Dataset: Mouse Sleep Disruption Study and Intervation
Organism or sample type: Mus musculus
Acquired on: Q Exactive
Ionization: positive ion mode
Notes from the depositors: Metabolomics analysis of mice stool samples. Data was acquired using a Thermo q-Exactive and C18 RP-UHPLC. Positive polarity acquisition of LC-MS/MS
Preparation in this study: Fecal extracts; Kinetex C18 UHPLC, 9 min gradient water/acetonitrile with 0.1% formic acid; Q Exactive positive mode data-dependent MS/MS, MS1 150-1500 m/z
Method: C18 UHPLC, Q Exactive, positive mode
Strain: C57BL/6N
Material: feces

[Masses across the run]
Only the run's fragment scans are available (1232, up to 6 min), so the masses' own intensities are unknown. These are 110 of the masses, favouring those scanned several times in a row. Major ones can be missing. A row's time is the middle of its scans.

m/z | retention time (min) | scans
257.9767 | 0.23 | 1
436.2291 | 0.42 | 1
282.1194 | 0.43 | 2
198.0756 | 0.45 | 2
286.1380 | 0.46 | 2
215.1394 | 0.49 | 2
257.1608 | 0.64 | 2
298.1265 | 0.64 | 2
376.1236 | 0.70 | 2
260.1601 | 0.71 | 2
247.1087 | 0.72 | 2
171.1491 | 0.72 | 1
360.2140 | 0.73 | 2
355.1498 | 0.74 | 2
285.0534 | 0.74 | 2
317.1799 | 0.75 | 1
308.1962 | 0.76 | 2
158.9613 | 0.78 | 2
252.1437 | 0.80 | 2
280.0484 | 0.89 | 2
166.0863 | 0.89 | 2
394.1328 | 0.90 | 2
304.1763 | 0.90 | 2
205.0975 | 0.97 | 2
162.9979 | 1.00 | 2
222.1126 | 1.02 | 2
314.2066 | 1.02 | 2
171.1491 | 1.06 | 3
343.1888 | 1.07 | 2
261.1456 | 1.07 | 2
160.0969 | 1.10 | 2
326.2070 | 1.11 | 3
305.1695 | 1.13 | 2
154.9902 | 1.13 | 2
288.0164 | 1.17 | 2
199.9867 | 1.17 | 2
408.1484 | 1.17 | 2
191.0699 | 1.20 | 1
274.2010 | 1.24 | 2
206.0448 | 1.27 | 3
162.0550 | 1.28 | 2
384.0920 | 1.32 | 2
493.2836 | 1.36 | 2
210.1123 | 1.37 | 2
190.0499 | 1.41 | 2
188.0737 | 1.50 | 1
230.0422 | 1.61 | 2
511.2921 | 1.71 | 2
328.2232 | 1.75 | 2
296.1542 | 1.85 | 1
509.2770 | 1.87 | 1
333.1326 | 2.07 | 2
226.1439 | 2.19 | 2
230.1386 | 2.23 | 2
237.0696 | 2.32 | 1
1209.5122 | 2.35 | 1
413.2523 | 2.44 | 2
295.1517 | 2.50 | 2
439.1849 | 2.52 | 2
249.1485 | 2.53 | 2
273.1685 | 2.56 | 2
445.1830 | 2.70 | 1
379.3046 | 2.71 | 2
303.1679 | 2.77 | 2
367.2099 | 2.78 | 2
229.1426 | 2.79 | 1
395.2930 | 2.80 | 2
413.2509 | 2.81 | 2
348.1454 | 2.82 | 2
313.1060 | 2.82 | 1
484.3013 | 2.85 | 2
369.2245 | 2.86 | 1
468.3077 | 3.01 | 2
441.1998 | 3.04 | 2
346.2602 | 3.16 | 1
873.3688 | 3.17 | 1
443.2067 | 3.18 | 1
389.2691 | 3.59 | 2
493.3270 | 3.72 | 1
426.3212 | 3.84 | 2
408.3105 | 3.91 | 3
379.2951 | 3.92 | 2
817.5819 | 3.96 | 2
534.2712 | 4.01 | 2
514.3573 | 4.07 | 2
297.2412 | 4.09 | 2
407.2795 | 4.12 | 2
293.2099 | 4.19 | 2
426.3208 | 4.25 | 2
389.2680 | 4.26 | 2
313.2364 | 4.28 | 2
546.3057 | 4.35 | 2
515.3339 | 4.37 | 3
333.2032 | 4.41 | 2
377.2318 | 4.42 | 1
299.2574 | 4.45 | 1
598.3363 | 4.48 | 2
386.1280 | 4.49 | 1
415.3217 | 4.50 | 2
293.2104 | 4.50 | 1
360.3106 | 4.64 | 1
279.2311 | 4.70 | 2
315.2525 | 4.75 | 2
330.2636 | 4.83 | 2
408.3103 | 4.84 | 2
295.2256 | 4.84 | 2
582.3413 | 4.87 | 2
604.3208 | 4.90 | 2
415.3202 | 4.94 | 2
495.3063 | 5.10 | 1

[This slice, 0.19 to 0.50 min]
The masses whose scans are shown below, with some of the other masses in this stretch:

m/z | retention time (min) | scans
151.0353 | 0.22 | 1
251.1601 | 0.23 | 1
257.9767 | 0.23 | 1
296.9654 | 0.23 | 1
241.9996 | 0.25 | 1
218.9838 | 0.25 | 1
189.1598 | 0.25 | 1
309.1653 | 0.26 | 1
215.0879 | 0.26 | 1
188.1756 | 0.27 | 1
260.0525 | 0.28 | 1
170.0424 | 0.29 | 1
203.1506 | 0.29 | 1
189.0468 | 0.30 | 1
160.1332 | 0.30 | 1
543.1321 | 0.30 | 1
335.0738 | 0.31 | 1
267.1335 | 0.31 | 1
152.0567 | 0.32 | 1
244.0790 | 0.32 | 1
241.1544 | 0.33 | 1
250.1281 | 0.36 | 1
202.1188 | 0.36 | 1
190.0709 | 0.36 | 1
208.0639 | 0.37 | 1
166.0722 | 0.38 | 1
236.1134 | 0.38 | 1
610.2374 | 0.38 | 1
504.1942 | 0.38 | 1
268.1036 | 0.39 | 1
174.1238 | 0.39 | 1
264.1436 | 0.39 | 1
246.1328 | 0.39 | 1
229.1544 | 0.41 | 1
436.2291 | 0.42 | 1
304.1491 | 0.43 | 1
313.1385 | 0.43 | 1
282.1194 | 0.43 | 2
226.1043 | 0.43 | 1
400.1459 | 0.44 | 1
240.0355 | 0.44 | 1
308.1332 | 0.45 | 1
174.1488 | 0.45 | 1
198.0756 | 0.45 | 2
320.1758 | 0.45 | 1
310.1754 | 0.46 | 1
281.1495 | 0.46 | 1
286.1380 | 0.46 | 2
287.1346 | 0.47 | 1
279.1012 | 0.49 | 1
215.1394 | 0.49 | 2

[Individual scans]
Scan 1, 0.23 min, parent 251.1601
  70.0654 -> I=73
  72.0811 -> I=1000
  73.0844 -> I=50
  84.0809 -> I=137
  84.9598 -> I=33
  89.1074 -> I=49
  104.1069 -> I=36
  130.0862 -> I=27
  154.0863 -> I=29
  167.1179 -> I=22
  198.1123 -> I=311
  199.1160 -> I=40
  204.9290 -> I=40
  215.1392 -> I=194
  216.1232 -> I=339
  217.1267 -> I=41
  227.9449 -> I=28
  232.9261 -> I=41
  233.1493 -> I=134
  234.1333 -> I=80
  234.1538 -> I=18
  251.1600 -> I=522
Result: Likely formula C10H22N2O5 ([M+H]+, ion C10H23N2O5+). (p = 0.99).
Structure candidates for C10H22N2O5 [M+H]+, most likely first:
  NCCCCNCC(=O)C(O)C(O)C(O)CO (in silico): 0.05
  NCCCCNC1C(O)OC(CO)C(O)C1O (in silico): 0.04
  NCCCCNCC1(O)OC(CO)C(O)C1O (in silico): 0.04
  NCCCCNC(C=O)C(O)C(O)C(O)CO (in silico): 0.03
  something else: 0.84
Peak assignments:
  251.1600: C10H23N2O5+ (precursor)
  234.1333: C10H20NO5+
  233.1493: C10H21N2O4+
  216.1232: C10H18NO4+
  215.1392: C10H19N2O3+
  198.1123: C10H16NO3+
  89.1074: C4H13N2+
  84.0809: C5H10N+
  72.0811: C4H10N+
  70.0654: C4H8N+

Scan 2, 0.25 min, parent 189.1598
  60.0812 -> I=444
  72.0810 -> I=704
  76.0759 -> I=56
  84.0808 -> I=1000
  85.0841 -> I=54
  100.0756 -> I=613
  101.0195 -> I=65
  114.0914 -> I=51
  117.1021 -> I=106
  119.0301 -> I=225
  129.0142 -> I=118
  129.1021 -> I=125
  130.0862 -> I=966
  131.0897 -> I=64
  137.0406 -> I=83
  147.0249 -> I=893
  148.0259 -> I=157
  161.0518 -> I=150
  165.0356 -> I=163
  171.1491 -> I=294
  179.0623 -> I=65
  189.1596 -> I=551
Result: Ion formula C9H21N2O2+; adduct and structure open. (p = 1.00).
Peak assignments:
  189.1596: C9H21N2O2+ (precursor)
  171.1491: C9H19N2O+
  130.0862: C6H12NO2+
  129.1021: C6H13N2O+
  117.1021: C5H13N2O+
  114.0914: C6H12NO+
  100.0756: C5H10NO+
  84.0808: C5H10N+
  76.0759: C3H10NO+
  72.0810: C4H10N+
  60.0812: C3H10N+

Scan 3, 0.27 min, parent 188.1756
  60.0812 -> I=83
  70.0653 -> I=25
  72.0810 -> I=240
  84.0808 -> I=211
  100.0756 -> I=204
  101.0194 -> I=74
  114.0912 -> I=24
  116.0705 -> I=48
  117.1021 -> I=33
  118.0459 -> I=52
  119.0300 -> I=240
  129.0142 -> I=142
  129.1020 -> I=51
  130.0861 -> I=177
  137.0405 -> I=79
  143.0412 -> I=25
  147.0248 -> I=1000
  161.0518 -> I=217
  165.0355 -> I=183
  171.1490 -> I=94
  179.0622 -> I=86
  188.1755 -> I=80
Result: Tentatively N1-Acetylspermidine, CC(=O)NCCCNCCCCN (C9H21N3O, [M+H]+). Some main peaks are unassigned, so the spectrum may be mixed.

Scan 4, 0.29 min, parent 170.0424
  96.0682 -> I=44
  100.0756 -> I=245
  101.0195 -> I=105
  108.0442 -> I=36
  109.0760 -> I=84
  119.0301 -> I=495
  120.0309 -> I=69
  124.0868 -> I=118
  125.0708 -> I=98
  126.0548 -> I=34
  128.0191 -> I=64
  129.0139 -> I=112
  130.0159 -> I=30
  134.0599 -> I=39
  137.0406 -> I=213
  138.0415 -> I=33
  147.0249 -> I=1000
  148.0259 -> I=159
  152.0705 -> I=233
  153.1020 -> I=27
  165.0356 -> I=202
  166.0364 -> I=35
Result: Ion formula probably C5H9NNaO4+. This spectrum alone may not be enough to confirm it. Some main peaks are unassigned, so the spectrum may be mixed.

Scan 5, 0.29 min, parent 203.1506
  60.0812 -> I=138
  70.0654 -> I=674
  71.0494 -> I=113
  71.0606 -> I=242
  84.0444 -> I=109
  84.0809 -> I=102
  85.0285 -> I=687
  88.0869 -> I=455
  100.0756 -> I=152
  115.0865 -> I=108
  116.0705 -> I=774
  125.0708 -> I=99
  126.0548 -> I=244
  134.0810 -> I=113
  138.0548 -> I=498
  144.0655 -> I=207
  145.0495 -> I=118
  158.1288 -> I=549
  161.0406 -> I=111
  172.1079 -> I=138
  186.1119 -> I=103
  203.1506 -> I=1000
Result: Likely formula C8H18N4O2 ([M+H]+, ion C8H19N4O2+). (p = 0.77).
Structure candidates for C8H18N4O2 [M+H]+, most likely first:
  Symmetric dimethylarginine, CN=C(NC)NCCCC(N)C(=O)O: 0.22
  something else: 0.78
Peak assignments:
  203.1506: C8H19N4O2+ (precursor)
  172.1079: C7H14N3O2+
  158.1288: C7H16N3O+
  125.0708: C6H9N2O+
  116.0705: C5H10NO2+
  115.0865: C5H11N2O+
  100.0756: C5H10NO+
  88.0869: C3H10N3+
  85.0285: C4H5O2+
  84.0809: C5H10N+
  84.0444: C4H6NO+
  71.0606: C3H7N2+
  71.0494: C4H7O+
  70.0654: C4H8N+
  60.0812: C3H10N+

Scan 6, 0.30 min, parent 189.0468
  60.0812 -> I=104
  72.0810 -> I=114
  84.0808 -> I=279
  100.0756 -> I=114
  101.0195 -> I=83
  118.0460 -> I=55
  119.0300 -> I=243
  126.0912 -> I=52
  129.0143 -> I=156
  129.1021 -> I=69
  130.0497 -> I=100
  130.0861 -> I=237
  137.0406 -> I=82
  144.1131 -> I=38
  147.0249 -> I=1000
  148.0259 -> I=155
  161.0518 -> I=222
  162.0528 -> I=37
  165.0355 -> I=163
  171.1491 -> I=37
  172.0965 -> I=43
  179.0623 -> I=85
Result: Losses from the precursor: CO to 161.0518. Fragments with one fitting formula: 130.0497 C5H8NO3+.

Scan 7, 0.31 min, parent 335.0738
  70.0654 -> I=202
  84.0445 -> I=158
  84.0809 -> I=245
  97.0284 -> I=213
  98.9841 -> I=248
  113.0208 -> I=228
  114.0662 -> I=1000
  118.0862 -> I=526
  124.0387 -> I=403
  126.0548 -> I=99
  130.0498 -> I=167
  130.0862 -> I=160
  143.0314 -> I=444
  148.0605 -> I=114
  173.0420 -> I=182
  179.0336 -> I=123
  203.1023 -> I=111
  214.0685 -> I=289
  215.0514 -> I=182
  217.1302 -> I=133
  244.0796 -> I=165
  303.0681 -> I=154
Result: Fragments with one fitting formula: 130.0498 C5H8NO3+, 118.0862 C5H12NO2+, 97.0284 C5H5O2+, 84.0809 C5H10N+, 84.0445 C4H6NO+, 70.0654 C4H8N+. Possible markers: 84.0809 (lysine or pipecolate immonium), 84.0445 (glutamate or glutamine fragment), 70.0654 (proline immonium).

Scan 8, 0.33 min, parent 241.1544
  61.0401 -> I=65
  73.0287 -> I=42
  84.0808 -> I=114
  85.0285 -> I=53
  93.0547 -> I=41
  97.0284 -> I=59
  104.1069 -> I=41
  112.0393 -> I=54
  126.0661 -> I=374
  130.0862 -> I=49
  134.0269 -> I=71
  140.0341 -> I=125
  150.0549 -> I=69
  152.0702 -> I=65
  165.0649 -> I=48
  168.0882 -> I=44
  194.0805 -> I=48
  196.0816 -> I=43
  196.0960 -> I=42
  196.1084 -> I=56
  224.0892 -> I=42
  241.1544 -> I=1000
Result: Ion formula probably C12H21N2O3+. (p = 0.66).
Peak assignments:
  241.1544: C12H21N2O3+ (precursor)
  196.1084: C11H16O3+•
  196.0960: C10H14NO3+
  152.0702: C8H10NO2+
  140.0341: C6H6NO3+
  130.0862: C6H12NO2+
  112.0393: C5H6NO2+
  104.1069: C5H14NO+
  97.0284: C5H5O2+
  93.0547: C3H9O3+
  85.0285: C4H5O2+
  84.0808: C5H10N+
  73.0287: C3H5O2+

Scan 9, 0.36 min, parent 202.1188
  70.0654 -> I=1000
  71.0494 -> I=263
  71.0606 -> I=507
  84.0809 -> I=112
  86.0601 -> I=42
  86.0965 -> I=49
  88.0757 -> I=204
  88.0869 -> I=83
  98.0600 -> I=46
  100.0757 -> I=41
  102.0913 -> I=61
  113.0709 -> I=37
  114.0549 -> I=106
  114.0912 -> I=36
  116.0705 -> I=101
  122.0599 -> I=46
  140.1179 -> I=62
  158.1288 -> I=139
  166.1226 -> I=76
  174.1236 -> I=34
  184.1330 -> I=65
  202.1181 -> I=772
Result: C8H15N3O3, [M+H]+: 2-Oxo-5-(3,3-dimethylguanidine-1-yl)pentanoic acid or an isomer (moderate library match). CN(C)C(=N)NCCCC(=O)C(=O)O.
Peak assignments:
  202.1181: C8H16N3O3+ (precursor)
  174.1236: C7H16N3O2+
  158.1288: C7H16N3O+
  140.1179: C7H14N3+
  114.0549: C5H8NO2+
  88.0869: C3H10N3+
  86.0601: C4H8NO+
  71.0606: C3H7N2+
  70.0654: C4H8N+

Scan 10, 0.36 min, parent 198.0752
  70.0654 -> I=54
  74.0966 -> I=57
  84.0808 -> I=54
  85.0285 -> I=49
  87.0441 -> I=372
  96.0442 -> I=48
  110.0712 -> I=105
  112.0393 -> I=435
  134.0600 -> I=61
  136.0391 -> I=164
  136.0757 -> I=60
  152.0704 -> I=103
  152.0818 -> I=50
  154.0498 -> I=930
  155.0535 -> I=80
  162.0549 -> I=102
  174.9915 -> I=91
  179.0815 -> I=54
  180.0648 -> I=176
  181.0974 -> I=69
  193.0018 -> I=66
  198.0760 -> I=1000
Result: Ion formula C9H12NO4+; adduct and structure open. (p = 0.99).
Structure candidates for C9H11NO4 [M+H]+, most likely first:
  CC(O)C1C(=O)N2C(C(=O)O)=CCC12: 0.10
  something else: 0.90
Peak assignments:
  198.0760: C9H12NO4+ (precursor)
  180.0648: C9H10NO3+
  162.0549: C9H8NO2+
  154.0498: C7H8NO3+
  152.0704: C8H10NO2+
  136.0757: C8H10NO+
  136.0391: C7H6NO2+
  134.0600: C8H8NO+
  112.0393: C5H6NO2+
  96.0442: C5H6NO+
  87.0441: C4H7O2+
  85.0285: C4H5O2+
  84.0808: C5H10N+
  70.0654: C4H8N+

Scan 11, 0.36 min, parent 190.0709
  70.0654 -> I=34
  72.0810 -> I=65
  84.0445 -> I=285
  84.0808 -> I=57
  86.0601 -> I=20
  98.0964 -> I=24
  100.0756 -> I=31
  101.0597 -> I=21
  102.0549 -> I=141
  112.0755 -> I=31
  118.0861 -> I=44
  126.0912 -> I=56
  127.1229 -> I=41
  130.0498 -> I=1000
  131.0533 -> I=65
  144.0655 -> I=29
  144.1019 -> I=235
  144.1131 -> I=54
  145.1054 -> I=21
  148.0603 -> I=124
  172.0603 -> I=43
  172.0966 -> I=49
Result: N-acetyl-dl-glutamic acid, C7H11NO5, [M+H]+, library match (level 2). SMILES C(CC(NC(C)=O)C(=O)O)C(=O)O.
Peak assignments:
  172.0603: C7H10NO4+
  148.0603: C5H10NO4+
  144.0655: C6H10NO3+
  130.0498: C5H8NO3+ (piece *CC(NC(C)=O)C(=O)O)
  118.0861: C5H12NO2+
  112.0755: C6H10NO+
  102.0549: C4H8NO2+
  101.0597: C5H9O2+
  86.0601: C4H8NO+
  84.0808: C5H10N+
  84.0445: C4H6NO+
  72.0810: C4H10N+
  70.0654: C4H8N+

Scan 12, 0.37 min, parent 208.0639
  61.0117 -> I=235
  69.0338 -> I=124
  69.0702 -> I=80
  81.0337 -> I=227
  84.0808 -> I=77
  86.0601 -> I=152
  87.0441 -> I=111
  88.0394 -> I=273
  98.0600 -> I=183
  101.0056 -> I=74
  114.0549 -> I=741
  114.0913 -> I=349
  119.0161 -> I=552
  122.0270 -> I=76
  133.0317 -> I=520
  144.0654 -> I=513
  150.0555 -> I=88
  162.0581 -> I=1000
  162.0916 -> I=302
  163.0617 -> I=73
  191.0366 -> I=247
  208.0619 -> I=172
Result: Likely formula C7H13NO4S ([M+H]+, ion C7H14NO4S+). (p = 0.94).
Structure candidates for C7H13NO4S [M+H]+, most likely first:
  2-(carboxymethylamino)-4-methylsulfanylbutanoic acid, CSCCC(NCC(=O)O)C(=O)O: 0.31
  2-[(2-hydroxyacetyl)amino]-4-methylsulfanylbutanoic acid, CSCCC(NC(=O)CO)C(=O)O (in silico): 0.03
  something else: 0.66
Peak assignments:
  208.0619: C7H14NO4S+ (precursor)
  191.0366: C7H11O4S+
  162.0581: C6H12NO2S+
  144.0654: C6H10NO3+
  133.0317: C5H9O2S+
  122.0270: C3H8NO2S+
  119.0161: C4H7O2S+
  114.0913: C6H12NO+
  114.0549: C5H8NO2+
  101.0056: C4H5OS+
  98.0600: C5H8NO+
  88.0394: C3H6NO2+
  87.0441: C4H7O2+
  86.0601: C4H8NO+
  84.0808: C5H10N+
  81.0337: C5H5O+
  69.0702: C5H9+
  69.0338: C4H5O+

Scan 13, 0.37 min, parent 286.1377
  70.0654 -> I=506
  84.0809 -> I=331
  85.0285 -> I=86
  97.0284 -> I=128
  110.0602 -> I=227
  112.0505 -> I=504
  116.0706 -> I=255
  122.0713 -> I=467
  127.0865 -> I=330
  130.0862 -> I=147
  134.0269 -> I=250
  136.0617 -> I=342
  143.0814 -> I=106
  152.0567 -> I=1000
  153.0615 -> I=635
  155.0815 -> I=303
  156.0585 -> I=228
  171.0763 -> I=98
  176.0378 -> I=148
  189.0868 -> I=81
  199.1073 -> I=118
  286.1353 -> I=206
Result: Fragments with one fitting formula: 171.0763 C7H11N2O3+, 143.0814 C6H11N2O2+, 116.0706 C5H10NO2+, 85.0285 C4H5O2+, 84.0809 C5H10N+, 70.0654 C4H8N+. Possible markers: 84.0809 (lysine or pipecolate immonium), 70.0654 (proline immonium).

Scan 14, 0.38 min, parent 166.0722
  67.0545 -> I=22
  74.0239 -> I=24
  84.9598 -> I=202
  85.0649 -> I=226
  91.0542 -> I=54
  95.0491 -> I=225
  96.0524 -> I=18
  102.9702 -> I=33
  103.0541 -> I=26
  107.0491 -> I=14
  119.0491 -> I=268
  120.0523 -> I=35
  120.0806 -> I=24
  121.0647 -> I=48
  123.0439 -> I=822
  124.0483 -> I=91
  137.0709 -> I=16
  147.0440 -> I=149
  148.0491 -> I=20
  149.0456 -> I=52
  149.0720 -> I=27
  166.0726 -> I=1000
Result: Ion formula probably C6H8N5O+.

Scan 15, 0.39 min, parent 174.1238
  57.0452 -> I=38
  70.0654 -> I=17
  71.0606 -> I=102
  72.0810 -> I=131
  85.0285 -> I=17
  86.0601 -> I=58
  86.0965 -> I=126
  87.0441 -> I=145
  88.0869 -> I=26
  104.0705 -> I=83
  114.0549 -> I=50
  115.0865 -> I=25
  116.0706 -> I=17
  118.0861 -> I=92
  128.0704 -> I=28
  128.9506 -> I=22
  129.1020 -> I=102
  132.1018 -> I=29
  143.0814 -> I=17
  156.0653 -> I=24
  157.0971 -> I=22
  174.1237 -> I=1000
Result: Likely formula C7H15N3O2 ([M+H]+, ion C7H16N3O2+). (p = 0.79).
Structure candidates for C7H15N3O2 [M+H]+, most likely first:
  CN=C(N)NC(C(=O)O)C(C)C (in silico): 0.05
  CN=C(NC)NCCCC(=O)O (in silico): 0.04
  NIO, CC(=N)NCCCC(N)C(=O)O: 0.04
  something else: 0.87
Peak assignments:
  174.1237: C7H16N3O2+ (precursor)
  157.0971: C7H13N2O2+
  143.0814: C6H11N2O2+
  132.1018: C6H14NO2+
  129.1020: C6H13N2O+
  128.0704: C6H10NO2+
  118.0861: C5H12NO2+
  116.0706: C5H10NO2+
  115.0865: C5H11N2O+
  114.0549: C5H8NO2+
  104.0705: C4H10NO2+
  88.0869: C3H10N3+
  87.0441: C4H7O2+
  86.0965: C5H12N+
  86.0601: C4H8NO+
  85.0285: C4H5O2+
  72.0810: C4H10N+
  71.0606: C3H7N2+
  70.0654: C4H8N+
  57.0452: C2H5N2+

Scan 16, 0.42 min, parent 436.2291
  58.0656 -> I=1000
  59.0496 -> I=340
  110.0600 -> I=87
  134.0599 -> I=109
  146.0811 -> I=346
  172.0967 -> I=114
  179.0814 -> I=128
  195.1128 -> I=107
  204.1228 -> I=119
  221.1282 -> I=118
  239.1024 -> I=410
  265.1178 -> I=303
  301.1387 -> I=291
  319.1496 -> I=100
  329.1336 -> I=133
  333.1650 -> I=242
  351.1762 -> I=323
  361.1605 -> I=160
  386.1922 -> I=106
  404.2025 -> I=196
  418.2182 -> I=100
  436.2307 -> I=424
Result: Losses from the precursor: H2O to 418.2182, CH4O to 404.2025. Fragments with one fitting formula: 146.0811 C6H12NO3+, 59.0496 C3H7O+, 58.0656 C3H8N+. Tentative formulas, best first: C18H34N3O9+, score 0.35.

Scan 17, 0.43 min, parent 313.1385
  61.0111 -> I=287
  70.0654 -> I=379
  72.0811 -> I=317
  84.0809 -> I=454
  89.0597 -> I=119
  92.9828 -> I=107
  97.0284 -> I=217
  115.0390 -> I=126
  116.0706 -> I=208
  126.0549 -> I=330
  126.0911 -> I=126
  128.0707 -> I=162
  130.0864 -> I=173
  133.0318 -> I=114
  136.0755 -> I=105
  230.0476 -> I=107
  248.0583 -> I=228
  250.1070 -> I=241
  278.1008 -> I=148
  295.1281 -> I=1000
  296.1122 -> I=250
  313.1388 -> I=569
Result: C14H21N2O6+ fits the precursor's mass; [M+H]+ of C14H20N2O6. Structure not assigned.
Peak assignments:
  313.1388: C14H21N2O6+ (precursor)
  296.1122: C14H18NO6+
  295.1281: C14H19N2O5+
  278.1008: C14H16NO5+
  250.1070: C13H16NO4+
  136.0755: C8H10NO+
  130.0864: C6H12NO2+
  128.0707: C6H10NO2+
  126.0911: C7H12NO+
  126.0549: C6H8NO2+
  116.0706: C5H10NO2+
  115.0390: C5H7O3+
  97.0284: C5H5O2+
  89.0597: C4H9O2+
  84.0809: C5H10N+
  72.0811: C4H10N+
  70.0654: C4H8N+

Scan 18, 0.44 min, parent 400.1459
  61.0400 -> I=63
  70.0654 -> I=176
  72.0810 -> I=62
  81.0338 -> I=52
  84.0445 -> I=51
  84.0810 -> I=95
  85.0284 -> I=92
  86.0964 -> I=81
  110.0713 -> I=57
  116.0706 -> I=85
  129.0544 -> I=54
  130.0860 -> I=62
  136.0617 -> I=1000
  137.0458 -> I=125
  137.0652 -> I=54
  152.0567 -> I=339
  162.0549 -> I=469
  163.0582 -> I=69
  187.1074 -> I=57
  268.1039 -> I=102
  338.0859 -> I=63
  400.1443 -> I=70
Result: Likely formula C15H21N5O8 ([M+H]+, ion C15H22N5O8+). (p = 0.93). Likely class: Purine nucleosides.
Structure candidates for C15H21N5O8 [M+H]+, most likely first:
  Nc1ncnc2c1ncn2C1OC(COC2OC(CO)C(O)C2O)C(O)C1O: 0.14
  Nc1ncnc2c1ncn2C1OC(CO)C(O)C1OC1OC(CO)C(O)C1O: 0.11
  Nc1ncnc2c1ncn2C1OC(CO)C(OC2OC(CO)C(O)C2O)C1O: 0.04
  Nc1ncnc2c1ncn2C1OC(COC2OCC(O)C(O)C2O)C(O)C1O: 0.04
  OCC1OC(Nc2ncnc3c2ncn3C2OC(CO)C(O)C2O)C(O)C1O: 0.03
  something else: 0.64
Peak assignments:
  400.1443: C15H22N5O8+ (precursor)
  268.1039: C10H14N5O4+
  187.1074: C8H15N2O3+
  162.0549: C9H8NO2+
  152.0567: C5H6N5O+
  137.0458: C5H5N4O+
  136.0617: C5H6N5+
  130.0860: C6H12NO2+
  129.0544: C6H9O3+
  116.0706: C5H10NO2+
  110.0713: C5H8N3+
  86.0964: C5H12N+
  85.0284: C4H5O2+
  84.0810: C5H10N+
  84.0445: C4H6NO+
  81.0338: C5H5O+
  72.0810: C4H10N+
  70.0654: C4H8N+

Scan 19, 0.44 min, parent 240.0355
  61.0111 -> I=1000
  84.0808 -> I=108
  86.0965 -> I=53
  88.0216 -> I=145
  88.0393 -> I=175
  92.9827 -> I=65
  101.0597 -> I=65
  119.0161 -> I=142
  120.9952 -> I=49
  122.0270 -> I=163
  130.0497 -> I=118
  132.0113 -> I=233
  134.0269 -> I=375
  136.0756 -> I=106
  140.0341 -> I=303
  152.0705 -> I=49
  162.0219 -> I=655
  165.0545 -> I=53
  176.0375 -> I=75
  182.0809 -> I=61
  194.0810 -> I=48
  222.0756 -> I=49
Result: Ion formula probably C7H14NO4S2+. (p = 0.69).
Structure candidates for C7H13NO4S2 [M+H]+, most likely first:
  CSC[S+]([O-])CC(NC(C)=O)C(=O)O (in silico): 0.11
  something else: 0.89
Peak assignments:
  176.0375: C6H10NO3S+
  162.0219: C5H8NO3S+
  140.0341: C6H6NO3+
  134.0269: C4H8NO2S+
  132.0113: C4H6NO2S+
  130.0497: C5H8NO3+
  122.0270: C3H8NO2S+
  120.9952: C3H5O3S+
  119.0161: C4H7O2S+
  101.0597: C5H9O2+
  92.9827: C2H5S2+
  88.0393: C3H6NO2+
  88.0216: C3H6NS+
  86.0965: C5H12N+
  84.0808: C5H10N+
  61.0111: C2H5S+

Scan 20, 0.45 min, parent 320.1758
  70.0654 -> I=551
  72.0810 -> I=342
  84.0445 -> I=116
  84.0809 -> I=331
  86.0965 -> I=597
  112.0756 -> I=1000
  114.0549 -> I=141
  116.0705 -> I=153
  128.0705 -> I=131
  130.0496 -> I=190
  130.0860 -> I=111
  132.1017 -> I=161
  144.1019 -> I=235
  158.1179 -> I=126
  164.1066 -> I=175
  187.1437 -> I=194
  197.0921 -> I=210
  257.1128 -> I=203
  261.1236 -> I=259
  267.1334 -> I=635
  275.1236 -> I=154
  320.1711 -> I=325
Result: Fragments with one fitting formula: 158.1179 C8H16NO2+, 116.0705 C5H10NO2+, 114.0549 C5H8NO2+, 86.0965 C5H12N+, 84.0809 C5H10N+, 84.0445 C4H6NO+, 72.0810 C4H10N+, 70.0654 C4H8N+. Possible markers: 86.0965 (leucine or isoleucine immonium), 84.0809 (lysine or pipecolate immonium), 70.0654 (proline immonium).

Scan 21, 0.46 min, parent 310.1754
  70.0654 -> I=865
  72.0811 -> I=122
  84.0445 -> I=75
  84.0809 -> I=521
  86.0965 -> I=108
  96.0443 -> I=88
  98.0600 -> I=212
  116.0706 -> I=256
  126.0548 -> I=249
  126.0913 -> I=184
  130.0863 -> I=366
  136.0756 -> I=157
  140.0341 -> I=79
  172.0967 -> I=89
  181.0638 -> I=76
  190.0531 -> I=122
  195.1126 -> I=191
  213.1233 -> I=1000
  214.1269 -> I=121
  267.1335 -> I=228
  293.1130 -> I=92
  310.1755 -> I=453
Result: Tentatively Pro-Pro-Pro, O=C(O)C1CCCN1C(=O)C1CCCN1C(=O)C1CCCN1 or a related isomer (C15H23N3O4, [M+H]+). (p = 0.68). Likely class: Polypeptides.
Peak assignments:
  310.1755: C15H24N3O4+ (precursor)
  267.1335: C13H19N2O4+
  213.1233: C10H17N2O3+
  195.1126: C10H15N2O2+
  181.0638: C13H9O+
  172.0967: C8H14NO3+
  140.0341: C6H6NO3+
  136.0756: C8H10NO+
  130.0863: C6H12NO2+
  126.0913: C7H12NO+
  126.0548: C6H8NO2+
  116.0706: C5H10NO2+
  98.0600: C5H8NO+
  96.0443: C5H6NO+
  86.0965: C5H12N+
  84.0809: C5H10N+
  84.0445: C4H6NO+
  72.0811: C4H10N+
  70.0654: C4H8N+

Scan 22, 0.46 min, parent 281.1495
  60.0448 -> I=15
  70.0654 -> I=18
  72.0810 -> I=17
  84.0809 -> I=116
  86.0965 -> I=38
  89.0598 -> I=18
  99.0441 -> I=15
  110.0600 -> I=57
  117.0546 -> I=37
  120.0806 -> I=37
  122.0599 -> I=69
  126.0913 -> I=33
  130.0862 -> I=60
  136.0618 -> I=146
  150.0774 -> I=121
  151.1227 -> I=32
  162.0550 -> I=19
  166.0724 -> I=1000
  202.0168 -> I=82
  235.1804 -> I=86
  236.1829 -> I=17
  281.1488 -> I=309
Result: Ion formula probably C14H21N2O4+. This scan alone may not settle the call.

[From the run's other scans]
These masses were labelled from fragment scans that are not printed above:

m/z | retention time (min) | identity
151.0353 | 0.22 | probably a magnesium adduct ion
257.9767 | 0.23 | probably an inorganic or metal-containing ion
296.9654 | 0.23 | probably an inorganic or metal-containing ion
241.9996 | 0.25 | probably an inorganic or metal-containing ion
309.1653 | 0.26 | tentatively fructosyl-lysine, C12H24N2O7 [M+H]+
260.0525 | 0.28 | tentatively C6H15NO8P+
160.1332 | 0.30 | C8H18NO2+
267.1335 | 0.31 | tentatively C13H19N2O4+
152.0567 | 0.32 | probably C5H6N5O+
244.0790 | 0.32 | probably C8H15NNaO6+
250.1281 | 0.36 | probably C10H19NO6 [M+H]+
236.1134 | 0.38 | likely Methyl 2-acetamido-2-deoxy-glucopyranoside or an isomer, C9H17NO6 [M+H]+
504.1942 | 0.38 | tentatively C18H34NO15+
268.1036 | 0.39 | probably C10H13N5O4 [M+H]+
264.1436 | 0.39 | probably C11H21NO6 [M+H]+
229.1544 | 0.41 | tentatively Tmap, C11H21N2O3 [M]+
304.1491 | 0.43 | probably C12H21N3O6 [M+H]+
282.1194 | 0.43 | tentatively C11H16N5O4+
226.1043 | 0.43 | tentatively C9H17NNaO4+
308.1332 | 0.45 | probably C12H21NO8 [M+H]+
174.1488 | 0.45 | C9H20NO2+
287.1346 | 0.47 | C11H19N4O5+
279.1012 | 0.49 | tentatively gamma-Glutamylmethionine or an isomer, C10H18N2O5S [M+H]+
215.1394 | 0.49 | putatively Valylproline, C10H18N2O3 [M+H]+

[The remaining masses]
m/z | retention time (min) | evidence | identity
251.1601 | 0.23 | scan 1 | probably C10H22N2O5 [M+H]+
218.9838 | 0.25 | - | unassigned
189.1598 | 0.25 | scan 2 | C9H21N2O2+
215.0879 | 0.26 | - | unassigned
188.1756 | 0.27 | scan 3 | tentatively N1-Acetylspermidine, C9H21N3O [M+H]+ (the spectrum may be mixed)
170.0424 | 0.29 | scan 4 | tentatively C5H9NNaO4+ (the spectrum may be mixed)
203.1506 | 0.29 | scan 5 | probably C8H18N4O2 [M+H]+
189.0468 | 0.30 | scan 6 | unassigned
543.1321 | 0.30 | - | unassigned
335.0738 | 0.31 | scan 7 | unassigned
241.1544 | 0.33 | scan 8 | tentatively C12H21N2O3+
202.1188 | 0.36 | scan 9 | tentatively 2-Oxo-5-(3,3-dimethylguanidine-1-yl)pentanoic acid or an isomer, C8H15N3O3 [M+H]+
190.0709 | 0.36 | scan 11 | putatively N-acetyl-dl-glutamic acid, C7H11NO5 [M+H]+
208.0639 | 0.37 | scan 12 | probably C7H13NO4S [M+H]+
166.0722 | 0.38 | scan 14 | tentatively C6H8N5O+
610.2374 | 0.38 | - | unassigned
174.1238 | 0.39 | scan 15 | probably C7H15N3O2 [M+H]+
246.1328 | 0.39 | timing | probably [M+H-H2O]+ of the molecule that gives 264.1436 (C11H21NO6)
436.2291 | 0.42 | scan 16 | unassigned
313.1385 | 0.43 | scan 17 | probably C14H20N2O6 [M+H]+
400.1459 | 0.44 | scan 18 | probably C15H21N5O8 [M+H]+
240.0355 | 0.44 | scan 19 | tentatively C7H14NO4S2+
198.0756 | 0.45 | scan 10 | C9H12NO4+
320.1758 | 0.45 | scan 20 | unassigned
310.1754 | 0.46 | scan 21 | tentatively Pro-Pro-Pro or an isomer, C15H23N3O4 [M+H]+
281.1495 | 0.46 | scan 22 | tentatively C14H21N2O4+
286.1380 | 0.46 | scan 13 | unassigned

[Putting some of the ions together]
- At 0.39 min, 2 masses probably come from one molecule, C11H21NO6: 264.1436 [M+H]+ and 246.1328 [M+H-H2O]+.